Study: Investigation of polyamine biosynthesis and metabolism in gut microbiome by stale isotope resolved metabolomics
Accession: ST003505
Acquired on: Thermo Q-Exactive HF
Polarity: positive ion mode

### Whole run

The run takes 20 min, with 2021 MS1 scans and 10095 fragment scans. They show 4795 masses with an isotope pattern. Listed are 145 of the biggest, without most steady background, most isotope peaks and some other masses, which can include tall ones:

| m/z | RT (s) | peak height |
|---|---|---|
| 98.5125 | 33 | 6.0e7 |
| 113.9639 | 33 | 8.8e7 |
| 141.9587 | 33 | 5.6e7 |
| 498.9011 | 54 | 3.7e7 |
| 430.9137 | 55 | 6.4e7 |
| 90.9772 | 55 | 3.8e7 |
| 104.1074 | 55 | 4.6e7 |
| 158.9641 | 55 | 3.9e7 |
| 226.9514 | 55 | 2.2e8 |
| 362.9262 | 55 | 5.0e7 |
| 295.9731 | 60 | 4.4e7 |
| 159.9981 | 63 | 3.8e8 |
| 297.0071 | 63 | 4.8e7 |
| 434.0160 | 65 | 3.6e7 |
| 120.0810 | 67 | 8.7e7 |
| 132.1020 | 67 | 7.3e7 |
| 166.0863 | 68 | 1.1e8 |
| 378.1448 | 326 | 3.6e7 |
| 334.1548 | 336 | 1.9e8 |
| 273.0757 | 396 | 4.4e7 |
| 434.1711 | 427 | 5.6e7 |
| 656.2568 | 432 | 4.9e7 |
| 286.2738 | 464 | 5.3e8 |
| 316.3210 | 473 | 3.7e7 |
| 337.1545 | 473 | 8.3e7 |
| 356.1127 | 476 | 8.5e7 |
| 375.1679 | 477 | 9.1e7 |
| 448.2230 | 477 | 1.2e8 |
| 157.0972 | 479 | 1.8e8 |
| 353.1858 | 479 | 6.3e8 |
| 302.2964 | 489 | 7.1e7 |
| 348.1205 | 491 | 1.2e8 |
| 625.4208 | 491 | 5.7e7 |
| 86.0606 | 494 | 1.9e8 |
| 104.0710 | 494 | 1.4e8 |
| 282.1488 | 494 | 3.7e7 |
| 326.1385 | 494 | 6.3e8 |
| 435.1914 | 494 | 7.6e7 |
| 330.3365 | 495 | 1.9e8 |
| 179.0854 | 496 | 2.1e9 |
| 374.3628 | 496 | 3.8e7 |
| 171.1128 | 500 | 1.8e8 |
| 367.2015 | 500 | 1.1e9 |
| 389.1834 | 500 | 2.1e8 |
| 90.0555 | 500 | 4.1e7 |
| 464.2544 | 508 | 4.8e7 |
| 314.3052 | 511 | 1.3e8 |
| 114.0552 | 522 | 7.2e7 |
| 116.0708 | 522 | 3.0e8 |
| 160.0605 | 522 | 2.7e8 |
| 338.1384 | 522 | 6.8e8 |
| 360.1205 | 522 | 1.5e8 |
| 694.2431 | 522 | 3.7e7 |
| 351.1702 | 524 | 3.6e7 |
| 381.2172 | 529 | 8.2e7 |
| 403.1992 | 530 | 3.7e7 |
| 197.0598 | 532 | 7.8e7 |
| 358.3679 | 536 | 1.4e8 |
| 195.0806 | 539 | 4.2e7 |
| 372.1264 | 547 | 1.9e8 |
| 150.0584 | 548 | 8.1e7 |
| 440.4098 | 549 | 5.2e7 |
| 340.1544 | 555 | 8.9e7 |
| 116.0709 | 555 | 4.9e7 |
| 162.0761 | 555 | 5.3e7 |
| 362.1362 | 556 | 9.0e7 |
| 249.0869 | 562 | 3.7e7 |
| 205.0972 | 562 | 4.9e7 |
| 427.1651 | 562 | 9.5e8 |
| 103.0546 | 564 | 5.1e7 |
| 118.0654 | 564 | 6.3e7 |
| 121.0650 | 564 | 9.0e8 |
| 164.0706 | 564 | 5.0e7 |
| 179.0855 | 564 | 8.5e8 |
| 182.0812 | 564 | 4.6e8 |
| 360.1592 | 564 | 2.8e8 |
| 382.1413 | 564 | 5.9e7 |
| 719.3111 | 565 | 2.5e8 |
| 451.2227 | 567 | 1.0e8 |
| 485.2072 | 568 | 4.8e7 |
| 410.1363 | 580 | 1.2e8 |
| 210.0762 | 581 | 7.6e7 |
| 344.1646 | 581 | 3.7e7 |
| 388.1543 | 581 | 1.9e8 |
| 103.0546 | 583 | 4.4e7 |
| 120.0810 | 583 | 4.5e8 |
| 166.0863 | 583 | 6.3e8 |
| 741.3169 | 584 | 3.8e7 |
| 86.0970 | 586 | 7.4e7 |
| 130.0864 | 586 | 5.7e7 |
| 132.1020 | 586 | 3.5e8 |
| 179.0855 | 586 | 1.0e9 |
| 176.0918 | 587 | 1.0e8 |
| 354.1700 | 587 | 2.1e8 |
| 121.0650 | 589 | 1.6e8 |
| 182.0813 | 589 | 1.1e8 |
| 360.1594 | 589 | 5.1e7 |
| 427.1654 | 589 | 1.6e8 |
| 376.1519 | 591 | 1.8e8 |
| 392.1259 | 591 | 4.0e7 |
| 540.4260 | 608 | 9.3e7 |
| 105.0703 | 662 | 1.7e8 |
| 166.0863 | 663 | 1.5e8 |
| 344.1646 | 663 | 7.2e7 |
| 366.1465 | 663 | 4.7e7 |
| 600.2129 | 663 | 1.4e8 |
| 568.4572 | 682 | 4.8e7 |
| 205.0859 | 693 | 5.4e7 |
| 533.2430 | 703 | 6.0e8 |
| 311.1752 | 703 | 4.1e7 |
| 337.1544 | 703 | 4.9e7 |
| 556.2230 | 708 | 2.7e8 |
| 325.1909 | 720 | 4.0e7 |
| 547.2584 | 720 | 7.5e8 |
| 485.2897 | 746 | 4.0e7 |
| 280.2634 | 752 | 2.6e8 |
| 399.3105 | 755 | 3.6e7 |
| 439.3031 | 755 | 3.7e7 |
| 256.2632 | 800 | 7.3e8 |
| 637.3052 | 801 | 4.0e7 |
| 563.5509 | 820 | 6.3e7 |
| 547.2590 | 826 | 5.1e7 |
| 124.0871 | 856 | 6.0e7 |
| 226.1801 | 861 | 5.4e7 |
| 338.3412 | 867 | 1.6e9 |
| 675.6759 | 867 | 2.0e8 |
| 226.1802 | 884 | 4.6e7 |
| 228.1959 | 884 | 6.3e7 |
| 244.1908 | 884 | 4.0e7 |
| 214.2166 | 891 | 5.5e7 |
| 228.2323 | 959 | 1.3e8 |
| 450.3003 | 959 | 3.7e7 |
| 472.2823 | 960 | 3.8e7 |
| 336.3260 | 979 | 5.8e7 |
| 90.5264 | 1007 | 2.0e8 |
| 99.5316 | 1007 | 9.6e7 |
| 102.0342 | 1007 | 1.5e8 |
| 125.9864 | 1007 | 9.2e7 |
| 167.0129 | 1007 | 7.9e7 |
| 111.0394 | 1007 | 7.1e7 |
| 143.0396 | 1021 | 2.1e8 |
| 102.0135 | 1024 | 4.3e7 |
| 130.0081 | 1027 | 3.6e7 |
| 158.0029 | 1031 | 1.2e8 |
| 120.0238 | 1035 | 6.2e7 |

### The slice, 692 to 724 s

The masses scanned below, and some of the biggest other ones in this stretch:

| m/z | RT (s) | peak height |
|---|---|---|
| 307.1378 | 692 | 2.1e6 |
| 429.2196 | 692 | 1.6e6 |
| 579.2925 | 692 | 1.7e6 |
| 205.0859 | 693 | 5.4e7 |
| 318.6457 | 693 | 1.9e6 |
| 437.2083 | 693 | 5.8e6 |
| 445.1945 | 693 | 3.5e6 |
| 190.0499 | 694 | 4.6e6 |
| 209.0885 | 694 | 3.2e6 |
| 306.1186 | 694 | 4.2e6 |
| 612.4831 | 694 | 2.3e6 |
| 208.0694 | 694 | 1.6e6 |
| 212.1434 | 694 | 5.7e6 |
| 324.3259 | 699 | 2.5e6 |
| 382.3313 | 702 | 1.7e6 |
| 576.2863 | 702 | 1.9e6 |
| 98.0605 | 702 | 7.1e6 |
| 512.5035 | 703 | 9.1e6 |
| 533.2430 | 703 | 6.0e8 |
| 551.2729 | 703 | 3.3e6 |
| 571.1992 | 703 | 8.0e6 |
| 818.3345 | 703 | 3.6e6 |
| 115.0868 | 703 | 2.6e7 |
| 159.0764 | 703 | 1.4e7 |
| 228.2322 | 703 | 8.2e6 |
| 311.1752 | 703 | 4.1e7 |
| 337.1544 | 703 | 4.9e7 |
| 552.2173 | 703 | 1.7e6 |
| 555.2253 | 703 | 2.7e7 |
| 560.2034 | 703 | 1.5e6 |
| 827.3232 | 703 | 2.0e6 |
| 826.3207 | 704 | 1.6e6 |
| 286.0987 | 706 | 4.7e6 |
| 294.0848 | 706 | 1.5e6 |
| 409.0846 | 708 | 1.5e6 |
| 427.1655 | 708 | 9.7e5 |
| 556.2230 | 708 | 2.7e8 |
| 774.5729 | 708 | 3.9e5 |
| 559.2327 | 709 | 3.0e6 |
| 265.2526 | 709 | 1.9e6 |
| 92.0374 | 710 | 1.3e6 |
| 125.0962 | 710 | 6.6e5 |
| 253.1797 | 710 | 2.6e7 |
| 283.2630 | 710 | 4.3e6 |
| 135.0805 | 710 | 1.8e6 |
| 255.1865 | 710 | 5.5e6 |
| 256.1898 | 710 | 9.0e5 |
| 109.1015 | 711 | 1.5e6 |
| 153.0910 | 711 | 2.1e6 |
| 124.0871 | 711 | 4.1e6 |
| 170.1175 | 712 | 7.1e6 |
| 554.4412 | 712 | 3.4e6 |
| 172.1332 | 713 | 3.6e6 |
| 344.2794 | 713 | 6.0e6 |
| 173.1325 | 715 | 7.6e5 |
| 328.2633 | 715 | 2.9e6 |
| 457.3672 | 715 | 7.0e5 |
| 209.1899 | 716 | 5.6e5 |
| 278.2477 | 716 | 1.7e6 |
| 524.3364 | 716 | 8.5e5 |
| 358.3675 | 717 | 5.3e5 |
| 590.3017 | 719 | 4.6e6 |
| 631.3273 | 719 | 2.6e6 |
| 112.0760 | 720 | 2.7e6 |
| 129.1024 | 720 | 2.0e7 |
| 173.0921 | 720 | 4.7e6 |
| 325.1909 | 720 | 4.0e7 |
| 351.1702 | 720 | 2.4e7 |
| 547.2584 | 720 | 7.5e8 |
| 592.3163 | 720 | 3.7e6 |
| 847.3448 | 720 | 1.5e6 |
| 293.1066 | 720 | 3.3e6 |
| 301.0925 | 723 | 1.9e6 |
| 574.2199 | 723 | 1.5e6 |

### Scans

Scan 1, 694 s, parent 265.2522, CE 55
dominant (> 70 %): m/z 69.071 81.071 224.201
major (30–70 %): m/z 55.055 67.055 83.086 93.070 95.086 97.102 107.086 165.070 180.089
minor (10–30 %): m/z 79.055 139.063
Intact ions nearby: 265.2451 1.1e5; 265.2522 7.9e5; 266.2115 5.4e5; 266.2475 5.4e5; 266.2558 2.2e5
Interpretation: The ion is C18H33O+.
Peak assignments: 55.055 = C4H7+; 67.055 = C5H7+; 69.071 = C5H9+; 79.055 = C6H7+; 81.071 = C6H9+; 83.086 = C6H11+; 93.070 = C7H9+; 95.086 = C7H11+; 97.102 = C7H13+; 107.086 = C8H11+

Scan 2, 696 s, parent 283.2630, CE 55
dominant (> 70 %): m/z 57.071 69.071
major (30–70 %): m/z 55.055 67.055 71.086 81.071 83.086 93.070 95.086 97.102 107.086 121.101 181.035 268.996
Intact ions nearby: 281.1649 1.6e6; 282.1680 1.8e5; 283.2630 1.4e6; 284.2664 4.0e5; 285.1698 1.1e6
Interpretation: The ion is C18H35O2+. Possibly formed in the source.
Peak assignments: 55.055 = C4H7+; 57.071 = C4H9+; 67.055 = C5H7+; 69.071 = C5H9+; 71.086 = C5H11+; 81.071 = C6H9+; 83.086 = C6H11+; 93.070 = C7H9+; 95.086 = C7H11+; 97.102 = C7H13+; 107.086 = C8H11+; 121.101 = C9H13+

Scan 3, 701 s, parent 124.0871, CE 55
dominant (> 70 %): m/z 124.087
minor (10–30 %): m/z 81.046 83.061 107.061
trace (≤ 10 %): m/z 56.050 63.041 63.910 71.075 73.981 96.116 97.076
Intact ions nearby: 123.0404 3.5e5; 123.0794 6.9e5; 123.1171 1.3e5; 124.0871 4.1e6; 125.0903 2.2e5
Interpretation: The ion is C6H10N3+.
Peak assignments: 56.050 = C3H6N+; 81.046 = C4H5N2+; 83.061 = C4H7N2+; 97.076 = C5H9N2+; 107.061 = C6H7N2+; 124.087 = precursor

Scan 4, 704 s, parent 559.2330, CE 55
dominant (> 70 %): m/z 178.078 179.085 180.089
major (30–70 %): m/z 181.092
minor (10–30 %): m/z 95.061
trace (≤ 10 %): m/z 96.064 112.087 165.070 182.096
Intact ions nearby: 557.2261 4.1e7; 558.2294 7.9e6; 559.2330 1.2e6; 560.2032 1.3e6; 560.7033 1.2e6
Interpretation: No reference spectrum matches. Formula: undetermined. By mass alone: 112.087 C5H10N3+, 95.061 C5H7N2+.

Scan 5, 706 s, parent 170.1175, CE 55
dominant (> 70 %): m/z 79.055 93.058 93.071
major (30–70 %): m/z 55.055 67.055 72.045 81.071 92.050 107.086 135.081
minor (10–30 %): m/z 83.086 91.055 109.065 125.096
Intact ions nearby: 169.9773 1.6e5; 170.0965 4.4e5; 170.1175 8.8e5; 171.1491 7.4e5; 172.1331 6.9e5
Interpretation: The ion is C9H16NO2+.
Peak assignments: 55.055 = C4H7+; 67.055 = C5H7+; 72.045 = C3H6NO+; 79.055 = C6H7+; 81.071 = C6H9+; 83.086 = C6H11+; 91.055 = C7H7+; 92.050 = C6H6N+; 93.058 = C6H7N+•; 93.071 = C7H9+; 107.086 = C8H11+; 109.065 = C7H9O+; 125.096 = C8H13O+; 135.081 = C9H11O+

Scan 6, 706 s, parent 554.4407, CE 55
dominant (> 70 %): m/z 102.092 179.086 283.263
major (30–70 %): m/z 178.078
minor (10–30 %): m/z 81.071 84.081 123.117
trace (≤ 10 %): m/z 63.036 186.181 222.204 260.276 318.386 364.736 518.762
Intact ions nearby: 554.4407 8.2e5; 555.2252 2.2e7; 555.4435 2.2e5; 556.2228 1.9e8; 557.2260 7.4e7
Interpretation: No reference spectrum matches. Formula: undetermined. By mass alone: 123.117 C9H15+, 102.092 C5H12NO+, 84.081 C5H10N+, 81.071 C6H9+. Commonly read as 84.081 (lysine or pipecolate immonium), though other structures fit. The spectrum may be mixed.

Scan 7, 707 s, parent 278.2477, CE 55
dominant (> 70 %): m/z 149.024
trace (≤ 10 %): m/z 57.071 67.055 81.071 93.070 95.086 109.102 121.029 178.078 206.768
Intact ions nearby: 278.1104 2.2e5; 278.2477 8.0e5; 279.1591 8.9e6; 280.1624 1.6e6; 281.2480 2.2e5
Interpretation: Ion formula probably C18H32NO+. The call may need more than this one scan. Some main peaks are unassigned, so the spectrum may be mixed.

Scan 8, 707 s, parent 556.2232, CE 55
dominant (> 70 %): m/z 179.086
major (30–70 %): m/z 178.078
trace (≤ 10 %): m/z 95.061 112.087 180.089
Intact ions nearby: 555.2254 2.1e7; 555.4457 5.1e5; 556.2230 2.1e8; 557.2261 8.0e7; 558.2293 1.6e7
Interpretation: Ion C25H28F2N9O4+; neutral C25H27F2N9O4, RDBE 16; structure open.
Peak assignments: 95.061 = C5H7N2+; 178.078 = C9H9FN3+

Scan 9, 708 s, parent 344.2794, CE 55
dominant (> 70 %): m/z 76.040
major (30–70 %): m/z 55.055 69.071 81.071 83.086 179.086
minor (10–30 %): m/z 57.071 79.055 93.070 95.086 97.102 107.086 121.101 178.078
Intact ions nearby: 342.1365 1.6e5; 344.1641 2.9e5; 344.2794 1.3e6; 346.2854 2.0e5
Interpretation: The ion is C19H38NO4+.
Peak assignments: 55.055 = C4H7+; 57.071 = C4H9+; 69.071 = C5H9+; 76.040 = C2H6NO2+; 79.055 = C6H7+; 81.071 = C6H9+; 83.086 = C6H11+; 93.070 = C7H9+; 95.086 = C7H11+; 97.102 = C7H13+; 107.086 = C8H11+; 121.101 = C9H13+

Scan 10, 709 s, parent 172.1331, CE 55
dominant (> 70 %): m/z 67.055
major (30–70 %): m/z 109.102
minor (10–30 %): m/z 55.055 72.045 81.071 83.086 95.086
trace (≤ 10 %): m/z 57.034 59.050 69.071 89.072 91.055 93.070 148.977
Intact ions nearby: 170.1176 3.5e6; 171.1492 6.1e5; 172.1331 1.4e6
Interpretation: The ion is C9H18NO2+.
Peak assignments: 55.055 = C4H7+; 57.034 = C3H5O+; 59.050 = C3H7O+; 67.055 = C5H7+; 69.071 = C5H9+; 81.071 = C6H9+; 83.086 = C6H11+; 91.055 = C7H7+; 93.070 = C7H9+; 95.086 = C7H11+; 109.102 = C8H13+

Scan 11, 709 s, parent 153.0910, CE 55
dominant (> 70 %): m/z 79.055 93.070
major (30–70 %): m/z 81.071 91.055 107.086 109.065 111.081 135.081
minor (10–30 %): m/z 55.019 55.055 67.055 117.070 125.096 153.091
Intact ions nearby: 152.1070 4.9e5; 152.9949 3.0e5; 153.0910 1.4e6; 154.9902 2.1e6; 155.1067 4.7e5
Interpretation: Appears at about the same time as scan 5, and the two masses fit one molecule, C9H12O2, as [M+NH4]+ there and [M+H]+ here. That would make the ion C9H13O2+.
Peak assignments: 55.019 = C3H3O+; 55.055 = C4H7+; 67.055 = C5H7+; 79.055 = C6H7+; 81.071 = C6H9+; 91.055 = C7H7+; 93.070 = C7H9+; 107.086 = C8H11+; 109.065 = C7H9O+; 111.081 = C7H11O+; 117.070 = C9H9+; 125.096 = C8H13O+; 135.081 = C9H11O+; 153.091 = precursor

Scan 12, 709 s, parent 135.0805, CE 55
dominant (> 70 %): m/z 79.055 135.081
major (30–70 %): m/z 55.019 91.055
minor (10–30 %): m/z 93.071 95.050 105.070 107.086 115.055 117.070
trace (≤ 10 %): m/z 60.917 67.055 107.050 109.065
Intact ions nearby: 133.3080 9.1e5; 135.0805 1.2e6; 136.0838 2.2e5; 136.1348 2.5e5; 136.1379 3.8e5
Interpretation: Appears at about the same time as scan 5, and together they fit one molecule, C9H12O2, as [M+NH4]+ there and [M+H-H2O]+ here. That would make the ion C9H11O+.
Peak assignments: 55.019 = C3H3O+; 67.055 = C5H7+; 79.055 = C6H7+; 91.055 = C7H7+; 93.071 = C7H9+; 95.050 = C6H7O+; 105.070 = C8H9+; 107.050 = C7H7O+; 107.086 = C8H11+; 109.065 = C7H9O+; 117.070 = C9H9+; 135.081 = precursor

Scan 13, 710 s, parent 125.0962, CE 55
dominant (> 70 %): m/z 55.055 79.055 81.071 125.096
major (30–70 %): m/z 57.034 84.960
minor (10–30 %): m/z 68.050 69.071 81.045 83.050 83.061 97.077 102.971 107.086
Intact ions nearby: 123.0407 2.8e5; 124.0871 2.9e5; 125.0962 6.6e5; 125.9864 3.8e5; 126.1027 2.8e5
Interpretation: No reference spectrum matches. Formula: undetermined. Precursor loses H2O to 107.086, C3H6 to 83.050, C2H6O to 79.055, C5H8 to 57.034. By mass alone: 107.086 C8H11+, 97.077 C5H9N2+, 83.061 C4H7N2+, 83.050 C5H7O+, 81.071 C6H9+, 81.045 C4H5N2+, 79.055 C6H7+, 69.071 C5H9+.

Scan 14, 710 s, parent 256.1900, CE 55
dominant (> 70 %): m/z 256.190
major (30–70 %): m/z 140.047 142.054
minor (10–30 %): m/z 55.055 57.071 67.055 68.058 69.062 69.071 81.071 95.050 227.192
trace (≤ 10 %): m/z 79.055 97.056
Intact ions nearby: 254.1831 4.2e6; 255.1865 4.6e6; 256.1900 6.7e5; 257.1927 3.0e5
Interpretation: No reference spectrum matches. Formula: undetermined. By mass alone: 95.050 C6H7O+, 81.071 C6H9+, 79.055 C6H7+, 69.071 C5H9+, 67.055 C5H7+.

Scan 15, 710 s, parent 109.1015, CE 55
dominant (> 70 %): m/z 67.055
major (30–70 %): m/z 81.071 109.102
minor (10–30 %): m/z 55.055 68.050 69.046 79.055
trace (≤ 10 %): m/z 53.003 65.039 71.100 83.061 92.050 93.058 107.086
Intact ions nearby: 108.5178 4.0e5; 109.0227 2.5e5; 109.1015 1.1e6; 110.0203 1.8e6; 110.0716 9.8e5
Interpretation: The ion is C8H13+.
Peak assignments: 55.055 = C4H7+; 65.039 = C5H5+; 67.055 = C5H7+; 79.055 = C6H7+; 81.071 = C6H9+; 109.102 = precursor

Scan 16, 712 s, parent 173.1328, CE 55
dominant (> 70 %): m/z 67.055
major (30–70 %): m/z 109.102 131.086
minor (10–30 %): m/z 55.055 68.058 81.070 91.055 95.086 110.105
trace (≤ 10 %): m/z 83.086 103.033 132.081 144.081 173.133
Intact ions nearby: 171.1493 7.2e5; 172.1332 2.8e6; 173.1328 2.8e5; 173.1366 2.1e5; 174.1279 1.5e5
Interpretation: The ion is C13H17+.
Peak assignments: 55.055 = C4H7+; 67.055 = C5H7+; 81.070 = C6H9+; 83.086 = C6H11+; 91.055 = C7H7+; 95.086 = C7H11+; 109.102 = C8H13+; 131.086 = C10H11+; 173.133 = precursor

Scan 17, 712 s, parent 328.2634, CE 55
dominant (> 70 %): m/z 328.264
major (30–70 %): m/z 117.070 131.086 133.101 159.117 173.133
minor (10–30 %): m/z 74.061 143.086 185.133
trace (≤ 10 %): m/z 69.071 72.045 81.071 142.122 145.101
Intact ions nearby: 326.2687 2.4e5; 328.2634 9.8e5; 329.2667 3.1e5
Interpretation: C22H34NO+; most likely C22H33NO as [M+H]+. No structure assigned.
Peak assignments: 69.071 = C5H9+; 72.045 = C3H6NO+; 74.061 = C3H8NO+; 81.071 = C6H9+; 117.070 = C9H9+; 131.086 = C10H11+; 133.101 = C10H13+; 142.122 = C8H16NO+; 143.086 = C11H11+; 145.101 = C11H13+; 159.117 = C12H15+; 173.133 = C13H17+; 185.133 = C14H17+; 328.264 = precursor

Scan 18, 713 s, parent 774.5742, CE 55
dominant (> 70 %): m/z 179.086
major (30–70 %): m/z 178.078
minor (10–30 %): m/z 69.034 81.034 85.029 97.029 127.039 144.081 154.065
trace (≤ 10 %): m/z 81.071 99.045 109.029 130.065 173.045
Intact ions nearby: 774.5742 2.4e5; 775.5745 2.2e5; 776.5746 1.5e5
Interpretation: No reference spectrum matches. Formula: undetermined. By mass alone: 127.039 C6H7O3+, 109.029 C6H5O2+, 97.029 C5H5O2+, 85.029 C4H5O2+, 81.034 C5H5O+, 69.034 C4H5O+.

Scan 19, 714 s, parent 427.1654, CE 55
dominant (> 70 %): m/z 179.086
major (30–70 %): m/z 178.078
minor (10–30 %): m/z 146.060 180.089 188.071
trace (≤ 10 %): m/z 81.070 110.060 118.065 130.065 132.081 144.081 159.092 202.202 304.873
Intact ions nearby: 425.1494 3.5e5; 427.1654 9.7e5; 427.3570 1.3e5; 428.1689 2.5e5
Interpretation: Likely O=C(NC(Cc1c[nH]c2ccccc12)C(=O)O)OCC1c2ccccc2-c2ccccc21 (C26H22N2O4, [M+H]+).
Chance of each structure for C26H22N2O4 [M+H]+: O=C(NC(Cc1c[nH]c2ccccc12)C(=O)O)OCC1c2ccccc2-c2ccccc21 0.90; none of these 0.10
Peak assignments: 118.065 = C8H8N+; 132.081 = C9H10N+; 144.081 = C10H10N+; 146.060 = C9H8NO+; 159.092 = C10H11N2+ tryptophan immonium; 178.078 = C14H10+•; 179.086 = C14H11+; 188.071 = C11H10NO2+

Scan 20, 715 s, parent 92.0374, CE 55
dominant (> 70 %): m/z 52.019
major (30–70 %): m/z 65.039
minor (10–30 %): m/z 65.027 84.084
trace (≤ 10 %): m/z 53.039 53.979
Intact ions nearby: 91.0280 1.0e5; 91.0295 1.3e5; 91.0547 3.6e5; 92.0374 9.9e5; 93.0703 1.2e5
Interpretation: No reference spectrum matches. Formula: undetermined. Precursor loses HCN to 65.027.

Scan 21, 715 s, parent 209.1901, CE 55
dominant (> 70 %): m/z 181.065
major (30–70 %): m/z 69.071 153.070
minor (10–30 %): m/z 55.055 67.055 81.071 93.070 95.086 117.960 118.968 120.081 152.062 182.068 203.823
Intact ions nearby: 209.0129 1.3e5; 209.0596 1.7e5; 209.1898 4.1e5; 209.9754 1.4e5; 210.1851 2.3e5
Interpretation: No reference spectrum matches. Formula: undetermined. By mass alone: 95.086 C7H11+, 93.070 C7H9+, 81.071 C6H9+, 69.071 C5H9+, 67.055 C5H7+. The spectrum may be mixed.

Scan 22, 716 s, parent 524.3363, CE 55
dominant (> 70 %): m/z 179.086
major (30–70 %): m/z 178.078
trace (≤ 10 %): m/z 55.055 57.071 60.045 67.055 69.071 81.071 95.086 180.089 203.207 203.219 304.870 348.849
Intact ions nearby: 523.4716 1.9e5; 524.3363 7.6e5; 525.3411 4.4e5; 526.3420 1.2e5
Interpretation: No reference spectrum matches. Formula: undetermined. By mass alone: 95.086 C7H11+, 81.071 C6H9+, 69.071 C5H9+.

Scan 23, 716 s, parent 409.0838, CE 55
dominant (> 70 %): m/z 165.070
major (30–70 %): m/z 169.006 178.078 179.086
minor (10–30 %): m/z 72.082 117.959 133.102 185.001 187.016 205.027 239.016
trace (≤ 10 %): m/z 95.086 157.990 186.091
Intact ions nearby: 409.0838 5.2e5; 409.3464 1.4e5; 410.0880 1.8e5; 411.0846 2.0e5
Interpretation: The ion is C24H18KO4+. Another ion of the same compound would help confirm this.
Peak assignments: 165.070 = C13H9+; 169.006 = C9H6KO+; 178.078 = C14H10+•; 179.086 = C14H11+; 185.001 = C9H6KO2+; 187.016 = C9H8KO2+; 205.027 = C9H10KO3+

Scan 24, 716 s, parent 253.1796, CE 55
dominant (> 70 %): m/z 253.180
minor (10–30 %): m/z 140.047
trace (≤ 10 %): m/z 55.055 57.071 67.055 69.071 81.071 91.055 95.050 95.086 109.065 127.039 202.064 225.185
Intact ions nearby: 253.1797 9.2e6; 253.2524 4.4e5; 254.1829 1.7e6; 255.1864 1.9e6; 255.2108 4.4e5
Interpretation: Tentatively 4-methoxy-6-nonylpyran-2-one, CCCCCCCCCc1cc(OC)cc(=O)o1 or a related isomer (C15H24O3, [M+H]+).
Chance of each structure for C15H24O3 [M+H]+: 4-methoxy-6-nonylpyran-2-one, CCCCCCCCCc1cc(OC)cc(=O)o1 0.32; 6-decan-2-yl-4-hydroxypyran-2-one, CCCCCCCCC(C)c1cc(O)cc(=O)o1 0.05; none of these 0.63
Peak assignments: 55.055 = C4H7+; 57.071 = C4H9+; 67.055 = C5H7+; 69.071 = C5H9+; 81.071 = C6H9+; 91.055 = C7H7+; 95.050 = C6H7O+; 95.086 = C7H11+; 109.065 = C7H9O+; 127.039 = C6H7O3+; 140.047 = C7H8O3+•; 253.180 = precursor

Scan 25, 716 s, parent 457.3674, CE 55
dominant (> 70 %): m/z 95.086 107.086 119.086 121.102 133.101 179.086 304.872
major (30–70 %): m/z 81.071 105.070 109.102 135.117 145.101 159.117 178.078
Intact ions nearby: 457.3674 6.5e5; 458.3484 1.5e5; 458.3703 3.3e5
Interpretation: The ion is C30H49O3+.
Peak assignments: 81.071 = C6H9+; 95.086 = C7H11+; 105.070 = C8H9+; 107.086 = C8H11+; 109.102 = C8H13+; 119.086 = C9H11+; 121.102 = C9H13+; 133.101 = C10H13+; 135.117 = C10H15+; 145.101 = C11H13+; 159.117 = C12H15+; 178.078 = C14H10+•; 179.086 = C14H11+

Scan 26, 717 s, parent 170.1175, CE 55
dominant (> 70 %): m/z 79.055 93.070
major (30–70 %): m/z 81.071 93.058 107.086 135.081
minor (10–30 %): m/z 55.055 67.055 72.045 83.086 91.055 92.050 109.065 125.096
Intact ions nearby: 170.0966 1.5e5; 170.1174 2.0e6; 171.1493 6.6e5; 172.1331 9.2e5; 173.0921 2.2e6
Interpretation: The ion is C9H16NO2+.
Peak assignments: 55.055 = C4H7+; 67.055 = C5H7+; 72.045 = C3H6NO+; 79.055 = C6H7+; 81.071 = C6H9+; 83.086 = C6H11+; 91.055 = C7H7+; 92.050 = C6H6N+; 93.058 = C6H7N+•; 93.070 = C7H9+; 107.086 = C8H11+; 109.065 = C7H9O+; 125.096 = C8H13O+; 135.081 = C9H11O+

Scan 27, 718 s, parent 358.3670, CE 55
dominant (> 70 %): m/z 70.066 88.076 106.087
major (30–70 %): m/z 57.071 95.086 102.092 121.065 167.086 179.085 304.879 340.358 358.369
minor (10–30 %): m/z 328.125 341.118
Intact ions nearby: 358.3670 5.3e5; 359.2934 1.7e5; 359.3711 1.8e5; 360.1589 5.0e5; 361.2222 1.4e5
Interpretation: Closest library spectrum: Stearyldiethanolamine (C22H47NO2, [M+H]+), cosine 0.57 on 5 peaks; too weak to name it. Formula: undetermined. Precursor loses H2O to 340.358. By mass alone: 121.065 C8H9O+, 106.087 C4H12NO2+, 102.092 C5H12NO+, 95.086 C7H11+, 88.076 C4H10NO+, 70.066 C4H8N+. Commonly read as 70.066 (proline immonium), though other structures fit.

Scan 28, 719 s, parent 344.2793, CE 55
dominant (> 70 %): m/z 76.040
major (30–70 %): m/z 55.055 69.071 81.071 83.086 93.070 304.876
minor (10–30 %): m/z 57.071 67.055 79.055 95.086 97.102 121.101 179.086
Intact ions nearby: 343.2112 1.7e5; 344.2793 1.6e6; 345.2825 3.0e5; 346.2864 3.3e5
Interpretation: The ion is C19H38NO4+. Class: Carboxylic acids and derivatives.
Peak assignments: 55.055 = C4H7+; 57.071 = C4H9+; 67.055 = C5H7+; 69.071 = C5H9+; 76.040 = C2H6NO2+; 79.055 = C6H7+; 81.071 = C6H9+; 83.086 = C6H11+; 93.070 = C7H9+; 95.086 = C7H11+; 97.102 = C7H13+; 121.101 = C9H13+

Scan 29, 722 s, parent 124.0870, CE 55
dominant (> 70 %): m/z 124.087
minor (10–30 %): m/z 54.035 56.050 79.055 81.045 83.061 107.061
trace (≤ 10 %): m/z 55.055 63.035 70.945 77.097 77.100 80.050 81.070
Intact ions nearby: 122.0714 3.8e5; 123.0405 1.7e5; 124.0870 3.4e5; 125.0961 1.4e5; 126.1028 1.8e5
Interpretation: The ion is C6H10N3+.
Peak assignments: 54.035 = C3H4N+; 55.055 = C4H7+; 56.050 = C3H6N+; 80.050 = C5H6N+; 81.045 = C4H5N2+; 83.061 = C4H7N2+; 107.061 = C6H7N2+; 124.087 = precursor

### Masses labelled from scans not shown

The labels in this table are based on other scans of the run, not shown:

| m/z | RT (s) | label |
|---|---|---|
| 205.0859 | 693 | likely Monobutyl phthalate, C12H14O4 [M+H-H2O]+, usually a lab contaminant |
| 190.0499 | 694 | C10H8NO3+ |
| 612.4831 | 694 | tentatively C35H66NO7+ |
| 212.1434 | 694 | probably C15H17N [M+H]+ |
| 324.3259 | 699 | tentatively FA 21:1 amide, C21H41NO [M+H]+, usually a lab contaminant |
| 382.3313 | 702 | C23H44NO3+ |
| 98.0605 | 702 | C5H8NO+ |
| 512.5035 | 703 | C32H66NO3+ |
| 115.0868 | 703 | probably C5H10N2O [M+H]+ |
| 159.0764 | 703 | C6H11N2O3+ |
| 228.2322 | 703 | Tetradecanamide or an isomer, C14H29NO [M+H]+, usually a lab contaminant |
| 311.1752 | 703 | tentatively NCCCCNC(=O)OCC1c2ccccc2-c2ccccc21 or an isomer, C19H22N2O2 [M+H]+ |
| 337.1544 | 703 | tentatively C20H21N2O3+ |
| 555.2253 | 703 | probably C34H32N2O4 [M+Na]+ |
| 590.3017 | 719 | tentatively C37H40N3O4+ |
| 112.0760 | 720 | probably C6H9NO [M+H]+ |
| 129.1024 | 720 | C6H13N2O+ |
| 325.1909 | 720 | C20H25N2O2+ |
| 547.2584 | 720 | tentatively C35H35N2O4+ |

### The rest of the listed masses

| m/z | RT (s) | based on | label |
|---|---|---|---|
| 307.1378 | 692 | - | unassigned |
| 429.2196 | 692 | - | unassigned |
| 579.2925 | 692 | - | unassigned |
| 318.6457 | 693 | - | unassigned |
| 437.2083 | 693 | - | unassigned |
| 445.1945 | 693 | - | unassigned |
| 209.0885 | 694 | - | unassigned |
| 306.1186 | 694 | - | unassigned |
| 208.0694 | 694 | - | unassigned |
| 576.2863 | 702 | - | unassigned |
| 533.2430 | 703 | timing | probably [M+H]+ of the molecule that gives 555.2253 (C34H32N2O4) |
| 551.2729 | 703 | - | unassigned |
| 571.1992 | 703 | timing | probably [M+K]+ of the molecule that gives 555.2253 (C34H32N2O4) |
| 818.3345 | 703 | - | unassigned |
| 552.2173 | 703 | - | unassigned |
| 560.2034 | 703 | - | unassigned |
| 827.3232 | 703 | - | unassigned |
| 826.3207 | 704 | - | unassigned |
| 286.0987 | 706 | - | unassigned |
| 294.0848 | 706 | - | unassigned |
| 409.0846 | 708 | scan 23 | probably C24H18KO4+ |
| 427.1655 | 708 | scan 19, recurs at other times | likely O=C(NC(Cc1c[nH]c2ccccc12)C(=O)O)OCC1c2ccccc2-c2ccccc21, C26H22N2O4 [M+H]+ (perhaps background, or a peak's tail) |
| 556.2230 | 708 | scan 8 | C25H28F2N9O4+ |
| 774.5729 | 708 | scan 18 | unassigned |
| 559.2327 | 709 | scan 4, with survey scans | probably an isotope peak of 556.2230 |
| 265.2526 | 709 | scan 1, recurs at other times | C18H33O+ (perhaps background, or a peak's tail) |
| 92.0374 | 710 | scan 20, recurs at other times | unassigned (perhaps background, or a peak's tail) |
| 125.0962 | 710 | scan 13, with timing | probably an in-source fragment of the molecule that gives 153.0910 (C9H12O2) |
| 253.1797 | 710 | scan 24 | tentatively 4-methoxy-6-nonylpyran-2-one or an isomer, C15H24O3 [M+H]+ |
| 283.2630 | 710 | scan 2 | C18H35O2+ |
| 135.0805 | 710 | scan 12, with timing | probably [M+H-H2O]+ of the molecule that gives 153.0910 (C9H12O2) |
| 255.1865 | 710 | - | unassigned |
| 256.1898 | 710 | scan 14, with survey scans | probably an isotope peak of 255.1865 |
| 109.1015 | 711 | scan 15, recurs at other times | C8H13+ (perhaps background, or a peak's tail) |
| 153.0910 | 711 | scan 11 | C9H13O2+, which with 170.1175, 135.0805 and 125.0962 fits [M+H]+ of C9H12O2 |
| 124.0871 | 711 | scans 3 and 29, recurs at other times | C6H10N3+ (perhaps background, or a peak's tail) |
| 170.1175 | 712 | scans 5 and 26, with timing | probably [M+NH4]+ of the molecule that gives 153.0910 (C9H12O2) |
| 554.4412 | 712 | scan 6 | unassigned |
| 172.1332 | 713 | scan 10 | C9H18NO2+ |
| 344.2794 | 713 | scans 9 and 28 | C19H38NO4+ |
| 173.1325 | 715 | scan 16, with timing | C13H17+, probably an in-source fragment of the molecule that gives 328.2633 (C22H33NO) |
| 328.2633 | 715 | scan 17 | probably C22H33NO [M+H]+ |
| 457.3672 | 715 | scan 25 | C30H49O3+ |
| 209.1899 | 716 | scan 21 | unassigned |
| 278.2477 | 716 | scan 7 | tentatively C18H32NO+ (the spectrum may be mixed) |
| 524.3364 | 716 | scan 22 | unassigned |
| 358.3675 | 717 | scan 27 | unassigned |
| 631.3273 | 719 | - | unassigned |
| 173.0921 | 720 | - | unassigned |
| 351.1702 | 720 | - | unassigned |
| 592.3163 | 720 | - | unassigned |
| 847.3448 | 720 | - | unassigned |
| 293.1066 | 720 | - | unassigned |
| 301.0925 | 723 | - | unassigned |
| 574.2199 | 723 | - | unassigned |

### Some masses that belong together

- At 703 s, 3 masses probably come from one molecule, C34H32N2O4: 555.2253 [M+Na]+, 533.2430 [M+H]+ and 571.1992 [M+K]+.
- At 711 s, 4 masses probably come from one molecule, C9H12O2: 153.0910 [M+H]+, 170.1175 [M+NH4]+, 135.0805 [M+H-H2O]+ and 125.0962 fragment.
- At 715 s, 2 masses probably come from one molecule, C22H33NO: 328.2633 [M+H]+ and 173.1325 fragment.